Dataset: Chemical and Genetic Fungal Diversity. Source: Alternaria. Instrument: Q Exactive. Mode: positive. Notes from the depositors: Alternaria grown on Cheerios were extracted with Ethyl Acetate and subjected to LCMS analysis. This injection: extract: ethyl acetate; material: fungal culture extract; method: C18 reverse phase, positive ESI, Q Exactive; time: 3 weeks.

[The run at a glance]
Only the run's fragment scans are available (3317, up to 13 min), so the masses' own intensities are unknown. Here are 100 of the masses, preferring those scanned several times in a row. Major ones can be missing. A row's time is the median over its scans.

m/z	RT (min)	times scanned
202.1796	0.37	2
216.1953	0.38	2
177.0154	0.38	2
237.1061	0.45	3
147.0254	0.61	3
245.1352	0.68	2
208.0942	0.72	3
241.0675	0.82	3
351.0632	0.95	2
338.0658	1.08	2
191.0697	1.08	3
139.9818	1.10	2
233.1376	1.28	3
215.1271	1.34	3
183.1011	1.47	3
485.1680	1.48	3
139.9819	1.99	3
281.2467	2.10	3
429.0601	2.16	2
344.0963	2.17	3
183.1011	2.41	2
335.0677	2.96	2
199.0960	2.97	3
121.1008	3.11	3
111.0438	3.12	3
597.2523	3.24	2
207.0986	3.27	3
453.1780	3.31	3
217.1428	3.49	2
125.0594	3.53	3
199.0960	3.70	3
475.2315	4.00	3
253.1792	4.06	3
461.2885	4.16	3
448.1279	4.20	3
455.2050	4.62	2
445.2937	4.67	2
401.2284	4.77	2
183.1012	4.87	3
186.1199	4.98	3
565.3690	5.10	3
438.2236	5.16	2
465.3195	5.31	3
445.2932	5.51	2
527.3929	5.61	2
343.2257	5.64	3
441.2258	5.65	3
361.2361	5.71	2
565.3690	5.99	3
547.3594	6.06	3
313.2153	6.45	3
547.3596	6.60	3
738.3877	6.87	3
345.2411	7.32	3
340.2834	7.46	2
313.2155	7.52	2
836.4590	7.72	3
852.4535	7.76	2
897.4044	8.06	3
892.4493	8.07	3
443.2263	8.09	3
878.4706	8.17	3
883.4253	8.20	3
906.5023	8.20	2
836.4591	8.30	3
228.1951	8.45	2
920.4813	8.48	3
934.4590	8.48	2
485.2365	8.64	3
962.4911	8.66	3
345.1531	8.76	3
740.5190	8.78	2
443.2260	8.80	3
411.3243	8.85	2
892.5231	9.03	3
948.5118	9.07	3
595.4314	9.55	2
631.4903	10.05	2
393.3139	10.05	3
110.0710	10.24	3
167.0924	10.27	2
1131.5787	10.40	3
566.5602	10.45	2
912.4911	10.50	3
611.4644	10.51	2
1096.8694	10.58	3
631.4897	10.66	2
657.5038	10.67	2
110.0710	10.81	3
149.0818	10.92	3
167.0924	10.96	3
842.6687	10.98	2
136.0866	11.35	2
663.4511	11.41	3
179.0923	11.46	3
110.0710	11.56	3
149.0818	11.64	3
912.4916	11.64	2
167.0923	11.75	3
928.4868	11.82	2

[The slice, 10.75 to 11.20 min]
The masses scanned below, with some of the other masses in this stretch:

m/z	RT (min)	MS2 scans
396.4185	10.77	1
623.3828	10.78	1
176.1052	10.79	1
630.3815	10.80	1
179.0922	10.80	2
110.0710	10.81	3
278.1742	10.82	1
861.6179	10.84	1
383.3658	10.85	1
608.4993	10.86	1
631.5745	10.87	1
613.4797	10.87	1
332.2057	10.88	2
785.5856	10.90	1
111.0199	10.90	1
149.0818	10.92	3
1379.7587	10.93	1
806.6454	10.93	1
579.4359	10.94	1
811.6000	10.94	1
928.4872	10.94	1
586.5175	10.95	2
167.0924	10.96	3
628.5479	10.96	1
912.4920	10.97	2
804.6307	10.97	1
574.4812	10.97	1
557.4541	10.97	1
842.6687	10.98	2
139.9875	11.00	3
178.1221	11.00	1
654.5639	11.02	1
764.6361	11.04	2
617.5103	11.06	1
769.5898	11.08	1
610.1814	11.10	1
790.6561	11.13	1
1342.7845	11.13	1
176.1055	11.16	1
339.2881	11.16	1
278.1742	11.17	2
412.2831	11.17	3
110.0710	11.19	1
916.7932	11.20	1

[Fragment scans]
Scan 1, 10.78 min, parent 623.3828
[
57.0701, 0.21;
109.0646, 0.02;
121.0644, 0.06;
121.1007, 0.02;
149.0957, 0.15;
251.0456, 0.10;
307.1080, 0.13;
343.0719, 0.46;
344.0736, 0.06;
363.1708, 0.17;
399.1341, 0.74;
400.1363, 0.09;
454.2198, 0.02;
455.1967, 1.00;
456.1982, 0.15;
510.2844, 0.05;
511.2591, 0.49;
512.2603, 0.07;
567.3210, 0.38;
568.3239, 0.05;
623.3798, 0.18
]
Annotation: Neutral losses: C4H8 to 567.3210. Fragments with one fitting formula: 149.0957 C10H13O+, 121.0644 C8H9O+, 57.0701 C4H9+.

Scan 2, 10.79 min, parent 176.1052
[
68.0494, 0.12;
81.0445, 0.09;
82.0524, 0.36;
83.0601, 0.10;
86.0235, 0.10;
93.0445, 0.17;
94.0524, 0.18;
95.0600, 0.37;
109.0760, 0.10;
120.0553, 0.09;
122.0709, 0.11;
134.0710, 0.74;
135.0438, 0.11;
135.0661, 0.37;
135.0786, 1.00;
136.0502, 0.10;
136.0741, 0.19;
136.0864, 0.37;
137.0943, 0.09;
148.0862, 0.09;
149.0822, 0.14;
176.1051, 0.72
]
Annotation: Fragments with one fitting formula: 149.0822 C7H9N4+, 148.0862 C8H10N3+, 136.0864 C7H10N3+, 135.0661 C6H7N4+, 134.0710 C7H8N3+, 122.0709 C6H8N3+, 120.0553 C6H6N3+, 109.0760 C6H9N2+, 68.0494 C4H6N+.

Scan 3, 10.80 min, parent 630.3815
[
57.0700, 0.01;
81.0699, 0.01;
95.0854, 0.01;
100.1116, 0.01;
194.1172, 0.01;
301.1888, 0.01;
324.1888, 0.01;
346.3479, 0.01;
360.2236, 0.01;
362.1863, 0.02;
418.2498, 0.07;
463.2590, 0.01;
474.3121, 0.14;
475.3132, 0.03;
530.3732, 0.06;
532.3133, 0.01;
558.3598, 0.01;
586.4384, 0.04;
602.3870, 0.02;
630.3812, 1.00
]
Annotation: Likely formula C31H53N5O7 ([M+Na]+, ion C31H53N5NaO7+).

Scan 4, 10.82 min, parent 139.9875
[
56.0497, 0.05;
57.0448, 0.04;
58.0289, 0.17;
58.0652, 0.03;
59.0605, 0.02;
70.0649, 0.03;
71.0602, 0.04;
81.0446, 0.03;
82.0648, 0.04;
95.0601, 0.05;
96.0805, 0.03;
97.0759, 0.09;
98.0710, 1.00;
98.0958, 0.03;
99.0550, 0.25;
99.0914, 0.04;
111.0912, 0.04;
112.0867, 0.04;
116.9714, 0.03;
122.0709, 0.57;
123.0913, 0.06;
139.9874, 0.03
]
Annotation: Unknown.

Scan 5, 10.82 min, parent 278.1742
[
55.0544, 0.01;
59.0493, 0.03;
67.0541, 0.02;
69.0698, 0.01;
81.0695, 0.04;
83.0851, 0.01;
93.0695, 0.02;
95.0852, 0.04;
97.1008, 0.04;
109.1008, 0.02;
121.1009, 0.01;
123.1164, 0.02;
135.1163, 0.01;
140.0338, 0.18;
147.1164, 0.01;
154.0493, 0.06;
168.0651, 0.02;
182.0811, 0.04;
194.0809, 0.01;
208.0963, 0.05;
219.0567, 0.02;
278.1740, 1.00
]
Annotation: Likely formula C16H23NO3 ([M+H]+, ion C16H24NO3+).
Structure candidates for C16H23NO3 [M+H]+, most likely first:
- Cordypyridone B, C=CC1(C)CC(C)CC(C)C1c1c(O)ccn(O)c1=O (33%)
- CC1CC(C)C2c3c(ccn(O)c3=O)OC(C)C2(C)C1 (16%)
- C=CCC1CC(C)CC(C)C1c1c(O)ccn(O)c1=O (12%)
- Hypocrellutin A, CC1CC(C)C2c3c(ccn(O)c3=O)OC(C)(C1)C2C (10%)
- not listed (29%)
Peak formulas, by exact mass:
- 278.1740 precursor
- 208.0963 C11H14NO3+ (C5H10 lost)
- 194.0809 C10H12NO3+ (C6H12 lost)
- 182.0811 C9H12NO3+ (C7H12 lost)
- 168.0651 C8H10NO3+ (C8H14 lost)
- 154.0493 C7H8NO3+ (C9H16 lost)
- 147.1164 C11H15+ (C5H9NO3 lost)
- 140.0338 C6H6NO3+ (C10H18 lost)
- 135.1163 C10H15+ (C6H9NO3 lost)
- 123.1164 C9H15+ (C7H9NO3 lost)
- 109.1008 C8H13+ (C8H11NO3 lost)
- 97.1008 C7H13+ (C9H11NO3 lost)
- 95.0852 C7H11+ (C9H13NO3 lost)
- 93.0695 C7H9+ (C9H15NO3 lost)
- 81.0695 C6H9+ (C10H15NO3 lost)
- 69.0698 C5H9+
- 67.0541 C5H7+
- 59.0493 C3H7O+
- 55.0544 C4H7+

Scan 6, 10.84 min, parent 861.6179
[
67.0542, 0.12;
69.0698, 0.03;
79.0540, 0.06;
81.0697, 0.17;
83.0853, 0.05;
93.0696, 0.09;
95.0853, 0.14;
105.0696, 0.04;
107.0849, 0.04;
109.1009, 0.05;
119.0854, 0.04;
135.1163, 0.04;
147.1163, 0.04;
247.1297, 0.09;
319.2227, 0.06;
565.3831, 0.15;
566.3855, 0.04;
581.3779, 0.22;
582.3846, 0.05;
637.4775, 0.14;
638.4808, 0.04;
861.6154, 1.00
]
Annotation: Fragments with one fitting formula: 147.1163 C11H15+, 135.1163 C10H15+, 119.0854 C9H11+, 109.1009 C8H13+, 107.0849 C8H11+, 105.0696 C8H9+, 95.0853 C7H11+, 93.0696 C7H9+, 83.0853 C6H11+, 81.0697 C6H9+, 79.0540 C6H7+, 69.0698 C5H9+, 67.0542 C5H7+.

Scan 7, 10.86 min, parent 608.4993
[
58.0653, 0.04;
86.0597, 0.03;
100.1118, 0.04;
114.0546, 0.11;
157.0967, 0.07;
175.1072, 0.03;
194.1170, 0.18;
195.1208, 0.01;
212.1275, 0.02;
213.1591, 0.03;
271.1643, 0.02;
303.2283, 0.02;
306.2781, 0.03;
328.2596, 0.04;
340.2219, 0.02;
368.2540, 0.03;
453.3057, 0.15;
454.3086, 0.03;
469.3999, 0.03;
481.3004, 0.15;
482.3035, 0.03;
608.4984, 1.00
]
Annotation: Best ion formula, uncertain: C38H67NNaO3+.
Structure candidates for C38H67NO3 [M+Na]+, most likely first:
- CCCCCC=CCC=CCCCCCCCC(=O)NCCOC(=O)CCCCCCCC=CCC=CCCCCC (in silico) (13%)
- not listed (87%)
Peak formulas, by exact mass:
- 608.4984 precursor
- 469.3999 C30H54NaO2+ (C8H13NO lost)
- 368.2540 C22H35NNaO2+
- 328.2596 C20H35NNaO+
- 306.2781 C20H36NO+
- 303.2283 C18H32NaO2+
- 212.1275 C11H18NO3+
- 194.1170 C11H16NO2+
- 114.0546 C5H8NO2+
- 100.1118 C6H14N+
- 86.0597 C4H8NO+
- 58.0653 C3H8N+

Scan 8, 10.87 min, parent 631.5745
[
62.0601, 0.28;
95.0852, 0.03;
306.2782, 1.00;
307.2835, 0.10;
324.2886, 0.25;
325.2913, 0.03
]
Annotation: Formula candidates: C40H75N2O3+, score 0.69. The first would be C40H74N2O3 as [M+H]+. If C40H75N2O3+: assigned product ions: 324.2886 C20H38NO2+, 306.2782 C20H36NO+, 62.0601 C2H8NO+.

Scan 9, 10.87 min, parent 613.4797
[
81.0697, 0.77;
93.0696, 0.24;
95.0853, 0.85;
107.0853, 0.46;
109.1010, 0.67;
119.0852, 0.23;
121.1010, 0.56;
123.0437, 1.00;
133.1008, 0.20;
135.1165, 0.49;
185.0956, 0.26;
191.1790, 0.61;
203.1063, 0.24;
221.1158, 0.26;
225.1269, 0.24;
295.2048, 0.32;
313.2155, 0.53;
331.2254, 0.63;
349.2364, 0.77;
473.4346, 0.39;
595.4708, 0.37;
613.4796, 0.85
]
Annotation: Best ion formula, uncertain: C37H66NaO5+. This ion alone may not settle the call.
Peak formulas, by exact mass:
- 613.4796 precursor
- 473.4346 C32H57O2+ (C5H9NaO3 lost)
- 349.2364 C21H33O4+
- 331.2254 C21H31O3+
- 313.2155 C21H29O2+
- 295.2048 C21H27O+
- 225.1269 C16H17O+
- 221.1158 C13H17O3+
- 203.1063 C13H15O2+
- 191.1790 C14H23+
- 185.0956 C13H13O+
- 135.1165 C10H15+
- 133.1008 C10H13+
- 123.0437 C7H7O2+
- 119.0852 C9H11+
- 109.1010 C8H13+
- 107.0853 C8H11+
- 95.0853 C7H11+
- 93.0696 C7H9+
- 81.0697 C6H9+

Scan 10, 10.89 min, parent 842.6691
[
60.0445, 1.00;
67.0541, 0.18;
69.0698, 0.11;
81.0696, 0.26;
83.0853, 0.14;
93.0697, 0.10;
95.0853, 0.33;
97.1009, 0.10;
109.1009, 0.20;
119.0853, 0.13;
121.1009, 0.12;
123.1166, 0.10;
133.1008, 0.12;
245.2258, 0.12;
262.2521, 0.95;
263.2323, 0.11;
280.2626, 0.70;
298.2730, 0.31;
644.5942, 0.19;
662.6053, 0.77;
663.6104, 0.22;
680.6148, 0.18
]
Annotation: Probably HexCer 42:2;O4, C48H91NO10, as [M+H]+.
Peak formulas, by exact mass:
- 680.6148 C42H82NO5+ (C6H10O5 lost)
- 662.6053 C42H80NO4+ (C6H12O6 lost)
- 644.5942 C42H78NO3+ (C6H14O7 lost)
- 298.2730 C18H36NO2+
- 280.2626 C18H34NO+
- 262.2521 C18H32N+
- 245.2258 C18H29+
- 133.1008 C10H13+
- 123.1166 C9H15+
- 119.0853 C9H11+
- 109.1009 C8H13+
- 97.1009 C7H13+
- 95.0853 C7H11+
- 93.0697 C7H9+
- 83.0853 C6H11+
- 81.0696 C6H9+
- 69.0698 C5H9+
- 67.0541 C5H7+
- 60.0445 C2H6NO+

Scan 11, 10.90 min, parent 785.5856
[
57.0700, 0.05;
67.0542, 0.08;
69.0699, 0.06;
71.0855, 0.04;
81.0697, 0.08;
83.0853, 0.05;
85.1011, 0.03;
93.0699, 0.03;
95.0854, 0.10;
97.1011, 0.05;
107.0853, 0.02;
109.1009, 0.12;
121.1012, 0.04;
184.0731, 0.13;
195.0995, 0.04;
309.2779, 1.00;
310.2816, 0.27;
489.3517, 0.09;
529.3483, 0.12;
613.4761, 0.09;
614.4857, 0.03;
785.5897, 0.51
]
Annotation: Best ion formula, uncertain: C46H82NaO8+. This ion alone may not settle the call.
Peak formulas, by exact mass:
- 785.5897 precursor
- 529.3483 C30H50NaO6+
- 309.2779 C20H37O2+
- 109.1009 C8H13+
- 97.1011 C7H13+
- 95.0854 C7H11+
- 83.0853 C6H11+
- 81.0697 C6H9+
- 69.0699 C5H9+
- 67.0542 C5H7+
- 57.0700 C4H9+

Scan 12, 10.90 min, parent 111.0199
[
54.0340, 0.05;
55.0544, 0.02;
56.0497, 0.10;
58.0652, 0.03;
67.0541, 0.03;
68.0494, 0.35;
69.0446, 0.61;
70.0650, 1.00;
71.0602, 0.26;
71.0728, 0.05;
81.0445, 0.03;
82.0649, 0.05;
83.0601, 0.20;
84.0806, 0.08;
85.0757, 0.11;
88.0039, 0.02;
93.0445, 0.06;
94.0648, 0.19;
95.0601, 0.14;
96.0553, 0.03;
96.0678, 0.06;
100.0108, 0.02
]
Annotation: No annotation.

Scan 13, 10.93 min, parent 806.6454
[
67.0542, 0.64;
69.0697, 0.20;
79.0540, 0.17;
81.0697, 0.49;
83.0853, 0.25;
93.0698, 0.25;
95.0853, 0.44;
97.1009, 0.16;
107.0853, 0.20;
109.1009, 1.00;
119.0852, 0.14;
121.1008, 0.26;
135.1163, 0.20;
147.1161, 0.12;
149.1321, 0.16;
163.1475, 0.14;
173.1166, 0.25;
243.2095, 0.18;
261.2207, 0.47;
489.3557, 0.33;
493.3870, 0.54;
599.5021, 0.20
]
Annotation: Best ion formula, uncertain: C48H88NO8+.
Peak formulas, by exact mass:
- 599.5021 C39H67O4+
- 493.3870 C30H53O5+
- 489.3557 C30H49O5+
- 261.2207 C18H29O+
- 243.2095 C18H27+
- 173.1166 C9H17O3+
- 163.1475 C12H19+
- 149.1321 C11H17+
- 147.1161 C11H15+
- 135.1163 C10H15+
- 119.0852 C9H11+
- 109.1009 C8H13+
- 107.0853 C8H11+
- 97.1009 C7H13+
- 95.0853 C7H11+
- 93.0698 C7H9+
- 83.0853 C6H11+
- 81.0697 C6H9+
- 79.0540 C6H7+
- 69.0697 C5H9+
- 67.0542 C5H7+

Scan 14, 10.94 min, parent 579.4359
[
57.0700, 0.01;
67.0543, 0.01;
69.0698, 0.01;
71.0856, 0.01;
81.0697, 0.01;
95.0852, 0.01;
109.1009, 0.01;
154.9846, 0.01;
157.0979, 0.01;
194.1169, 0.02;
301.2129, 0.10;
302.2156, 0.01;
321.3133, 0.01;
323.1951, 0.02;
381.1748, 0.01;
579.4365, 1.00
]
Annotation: Best ion formula, uncertain: C36H60NaO4+. This scan alone may not settle the call.
Peak formulas, by exact mass:
- 579.4365 precursor
- 321.3133 C22H41O+
- 301.2129 C18H30NaO2+
- 109.1009 C8H13+
- 95.0852 C7H11+
- 81.0697 C6H9+
- 71.0856 C5H11+
- 69.0698 C5H9+
- 67.0543 C5H7+
- 57.0700 C4H9+

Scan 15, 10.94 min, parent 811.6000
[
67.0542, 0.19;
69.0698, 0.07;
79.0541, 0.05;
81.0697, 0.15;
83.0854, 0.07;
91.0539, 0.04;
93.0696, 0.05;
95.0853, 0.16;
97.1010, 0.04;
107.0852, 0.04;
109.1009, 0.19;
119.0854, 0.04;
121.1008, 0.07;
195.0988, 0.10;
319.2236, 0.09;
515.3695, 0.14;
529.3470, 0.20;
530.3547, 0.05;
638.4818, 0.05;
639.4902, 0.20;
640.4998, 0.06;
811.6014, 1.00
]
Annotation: Best ion formula, uncertain: C48H84NaO8+.
Peak formulas, by exact mass:
- 811.6014 precursor
- 530.3547 C30H51NaO6+•
- 529.3470 C30H50NaO6+
- 515.3695 C30H52NaO5+
- 319.2236 C18H32NaO3+
- 195.0988 C9H16NaO3+
- 119.0854 C9H11+
- 109.1009 C8H13+
- 107.0852 C8H11+
- 97.1010 C7H13+
- 95.0853 C7H11+
- 93.0696 C7H9+
- 91.0539 C7H7+
- 83.0854 C6H11+
- 81.0697 C6H9+
- 79.0541 C6H7+
- 69.0698 C5H9+
- 67.0542 C5H7+

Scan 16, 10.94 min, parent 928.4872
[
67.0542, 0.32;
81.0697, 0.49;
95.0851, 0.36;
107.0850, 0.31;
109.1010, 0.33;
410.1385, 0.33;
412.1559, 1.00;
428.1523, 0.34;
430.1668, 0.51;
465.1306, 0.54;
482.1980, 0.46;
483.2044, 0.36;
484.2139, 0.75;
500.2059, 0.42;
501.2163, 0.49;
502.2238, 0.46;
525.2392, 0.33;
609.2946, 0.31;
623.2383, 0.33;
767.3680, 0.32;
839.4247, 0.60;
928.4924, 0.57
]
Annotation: Fragments with one fitting formula: 109.1010 C8H13+, 107.0850 C8H11+, 95.0851 C7H11+, 81.0697 C6H9+, 67.0542 C5H7+.

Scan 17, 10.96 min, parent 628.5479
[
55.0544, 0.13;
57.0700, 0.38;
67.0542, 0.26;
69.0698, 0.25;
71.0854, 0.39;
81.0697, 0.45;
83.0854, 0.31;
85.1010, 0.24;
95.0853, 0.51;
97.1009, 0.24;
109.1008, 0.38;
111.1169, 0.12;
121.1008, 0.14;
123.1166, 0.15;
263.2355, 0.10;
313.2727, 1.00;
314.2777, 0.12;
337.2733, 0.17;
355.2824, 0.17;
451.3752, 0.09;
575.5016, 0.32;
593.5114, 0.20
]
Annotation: Best ion formula, uncertain: C37H74NO6+.
Peak formulas, by exact mass:
- 593.5114 C37H69O5+ (H2O + NH3 lost)
- 575.5016 C37H67O4+ (2 H2O + NH3 lost)
- 355.2824 C21H39O4+
- 337.2733 C21H37O3+
- 313.2727 C19H37O3+
- 263.2355 C18H31O+
- 123.1166 C9H15+
- 111.1169 C8H15+
- 109.1008 C8H13+
- 97.1009 C7H13+
- 95.0853 C7H11+
- 85.1010 C6H13+
- 83.0854 C6H11+
- 81.0697 C6H9+
- 71.0854 C5H11+
- 69.0698 C5H9+
- 67.0542 C5H7+
- 57.0700 C4H9+
- 55.0544 C4H7+

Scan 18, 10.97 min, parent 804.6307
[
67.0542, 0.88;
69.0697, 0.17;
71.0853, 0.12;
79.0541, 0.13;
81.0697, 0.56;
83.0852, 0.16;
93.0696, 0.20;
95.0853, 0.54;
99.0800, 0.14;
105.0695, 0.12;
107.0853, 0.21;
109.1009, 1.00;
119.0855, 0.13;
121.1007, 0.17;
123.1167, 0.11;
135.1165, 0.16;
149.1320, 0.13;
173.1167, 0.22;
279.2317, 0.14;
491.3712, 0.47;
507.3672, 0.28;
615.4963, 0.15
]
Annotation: Best ion formula, uncertain: C48H86NO8+.
Peak formulas, by exact mass:
- 615.4963 C39H67O5+ (C9H19NO3 lost)
- 507.3672 C30H51O6+
- 491.3712 C30H51O5+
- 279.2317 C18H31O2+
- 173.1167 C9H17O3+
- 149.1320 C11H17+
- 135.1165 C10H15+
- 123.1167 C9H15+
- 119.0855 C9H11+
- 109.1009 C8H13+
- 107.0853 C8H11+
- 105.0695 C8H9+
- 99.0800 C6H11O+
- 95.0853 C7H11+
- 93.0696 C7H9+
- 83.0852 C6H11+
- 81.0697 C6H9+
- 79.0541 C6H7+
- 71.0853 C5H11+
- 69.0697 C5H9+
- 67.0542 C5H7+

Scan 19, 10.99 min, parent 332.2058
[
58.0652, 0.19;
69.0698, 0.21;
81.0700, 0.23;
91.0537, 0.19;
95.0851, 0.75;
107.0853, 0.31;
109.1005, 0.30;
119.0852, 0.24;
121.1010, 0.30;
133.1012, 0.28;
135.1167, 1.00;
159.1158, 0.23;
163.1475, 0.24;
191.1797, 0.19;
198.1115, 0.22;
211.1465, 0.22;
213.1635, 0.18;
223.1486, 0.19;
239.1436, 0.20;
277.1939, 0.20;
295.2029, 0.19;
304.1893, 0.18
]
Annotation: Best ion formula, uncertain: C16H30NO6+.
Peak formulas, by exact mass:
- 198.1115 C10H16NO3+ (C6H14O3 lost)
- 191.1797 C14H23+ (C2H7NO6 lost)
- 163.1475 C12H19+ (C4H11NO6 lost)
- 159.1158 C12H15+
- 135.1167 C10H15+ (C6H15NO6 lost)
- 133.1012 C10H13+
- 119.0852 C9H11+
- 109.1005 C8H13+
- 107.0853 C8H11+
- 95.0851 C7H11+
- 91.0537 C7H7+
- 81.0700 C6H9+
- 69.0698 C5H9+
- 58.0652 C3H8N+

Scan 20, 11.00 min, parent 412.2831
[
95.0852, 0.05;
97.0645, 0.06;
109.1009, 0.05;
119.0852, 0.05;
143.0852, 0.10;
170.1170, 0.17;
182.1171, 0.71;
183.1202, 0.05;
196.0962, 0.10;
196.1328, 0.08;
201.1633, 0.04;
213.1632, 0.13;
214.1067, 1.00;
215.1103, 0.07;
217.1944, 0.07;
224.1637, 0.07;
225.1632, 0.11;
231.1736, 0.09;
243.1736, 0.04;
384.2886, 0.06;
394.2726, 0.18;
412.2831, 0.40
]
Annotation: The ion is C26H38NO3+.
Peak formulas, by exact mass:
- 412.2831 precursor
- 394.2726 C26H36NO2+ (H2O lost)
- 384.2886 C25H38NO2+ (CO lost)
- 243.1736 C17H23O+ (C9H15NO2 lost)
- 231.1736 C16H23O+ (C10H15NO2 lost)
- 225.1632 C17H21+ (C9H17NO3 lost)
- 224.1637 C13H22NO2+ (C13H16O lost)
- 217.1944 C16H25+ (C10H13NO3 lost)
- 213.1632 C16H21+ (C10H17NO3 lost)
- 201.1633 C15H21+
- 196.1328 C11H18NO2+
- 196.0962 C10H14NO3+
- 182.1171 C10H16NO2+
- 170.1170 C9H16NO2+
- 143.0852 C11H11+
- 119.0852 C9H11+
- 109.1009 C8H13+
- 97.0645 C6H9O+
- 95.0852 C7H11+

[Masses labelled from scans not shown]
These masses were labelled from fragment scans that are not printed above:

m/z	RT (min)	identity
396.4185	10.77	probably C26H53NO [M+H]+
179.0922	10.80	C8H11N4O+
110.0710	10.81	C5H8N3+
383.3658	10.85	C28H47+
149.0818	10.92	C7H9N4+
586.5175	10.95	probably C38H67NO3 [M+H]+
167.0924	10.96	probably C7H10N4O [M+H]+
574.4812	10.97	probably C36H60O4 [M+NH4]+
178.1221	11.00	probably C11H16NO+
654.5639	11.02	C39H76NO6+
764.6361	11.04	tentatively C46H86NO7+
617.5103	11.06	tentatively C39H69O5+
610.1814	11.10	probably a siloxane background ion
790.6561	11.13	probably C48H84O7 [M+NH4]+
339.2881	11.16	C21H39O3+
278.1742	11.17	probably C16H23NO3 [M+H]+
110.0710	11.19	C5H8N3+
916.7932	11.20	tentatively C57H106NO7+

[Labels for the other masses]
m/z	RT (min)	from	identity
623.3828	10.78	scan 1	unknown
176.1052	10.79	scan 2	unknown
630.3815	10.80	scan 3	probably C31H53N5O7 [M+Na]+
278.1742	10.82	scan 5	probably C16H23NO3 [M+H]+
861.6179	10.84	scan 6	unknown
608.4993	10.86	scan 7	tentatively C38H67NNaO3+
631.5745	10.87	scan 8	unknown
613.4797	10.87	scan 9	tentatively C37H66NaO5+
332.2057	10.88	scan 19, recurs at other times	tentatively C16H30NO6+ (perhaps background, or a peak's tail)
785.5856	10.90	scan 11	tentatively C46H82NaO8+
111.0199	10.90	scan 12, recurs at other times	unknown (perhaps background, or a peak's tail)
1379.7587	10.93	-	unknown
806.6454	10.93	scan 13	tentatively C48H88NO8+
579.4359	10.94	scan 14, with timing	probably [M+Na]+ of the molecule that gives 574.4812 (C36H60O4)
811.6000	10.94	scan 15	tentatively C48H84NaO8+
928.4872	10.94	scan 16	unknown
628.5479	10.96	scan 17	tentatively C37H74NO6+
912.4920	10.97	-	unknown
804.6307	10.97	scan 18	tentatively C48H86NO8+
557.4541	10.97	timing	probably [M+H]+ of the molecule that gives 574.4812 (C36H60O4)
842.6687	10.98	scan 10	likely HexCer 42:2;O4, C48H91NO10 [M+H]+
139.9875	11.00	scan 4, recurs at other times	unknown (perhaps background, or a peak's tail)
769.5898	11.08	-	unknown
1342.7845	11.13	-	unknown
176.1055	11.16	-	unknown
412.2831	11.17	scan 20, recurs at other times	C26H38NO3+ (perhaps background, or a peak's tail)

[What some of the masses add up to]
- At 10.97 min, 3 masses probably come from one molecule, C36H60O4: 574.4812 [M+NH4]+, 557.4541 [M+H]+ and 579.4359 [M+Na]+.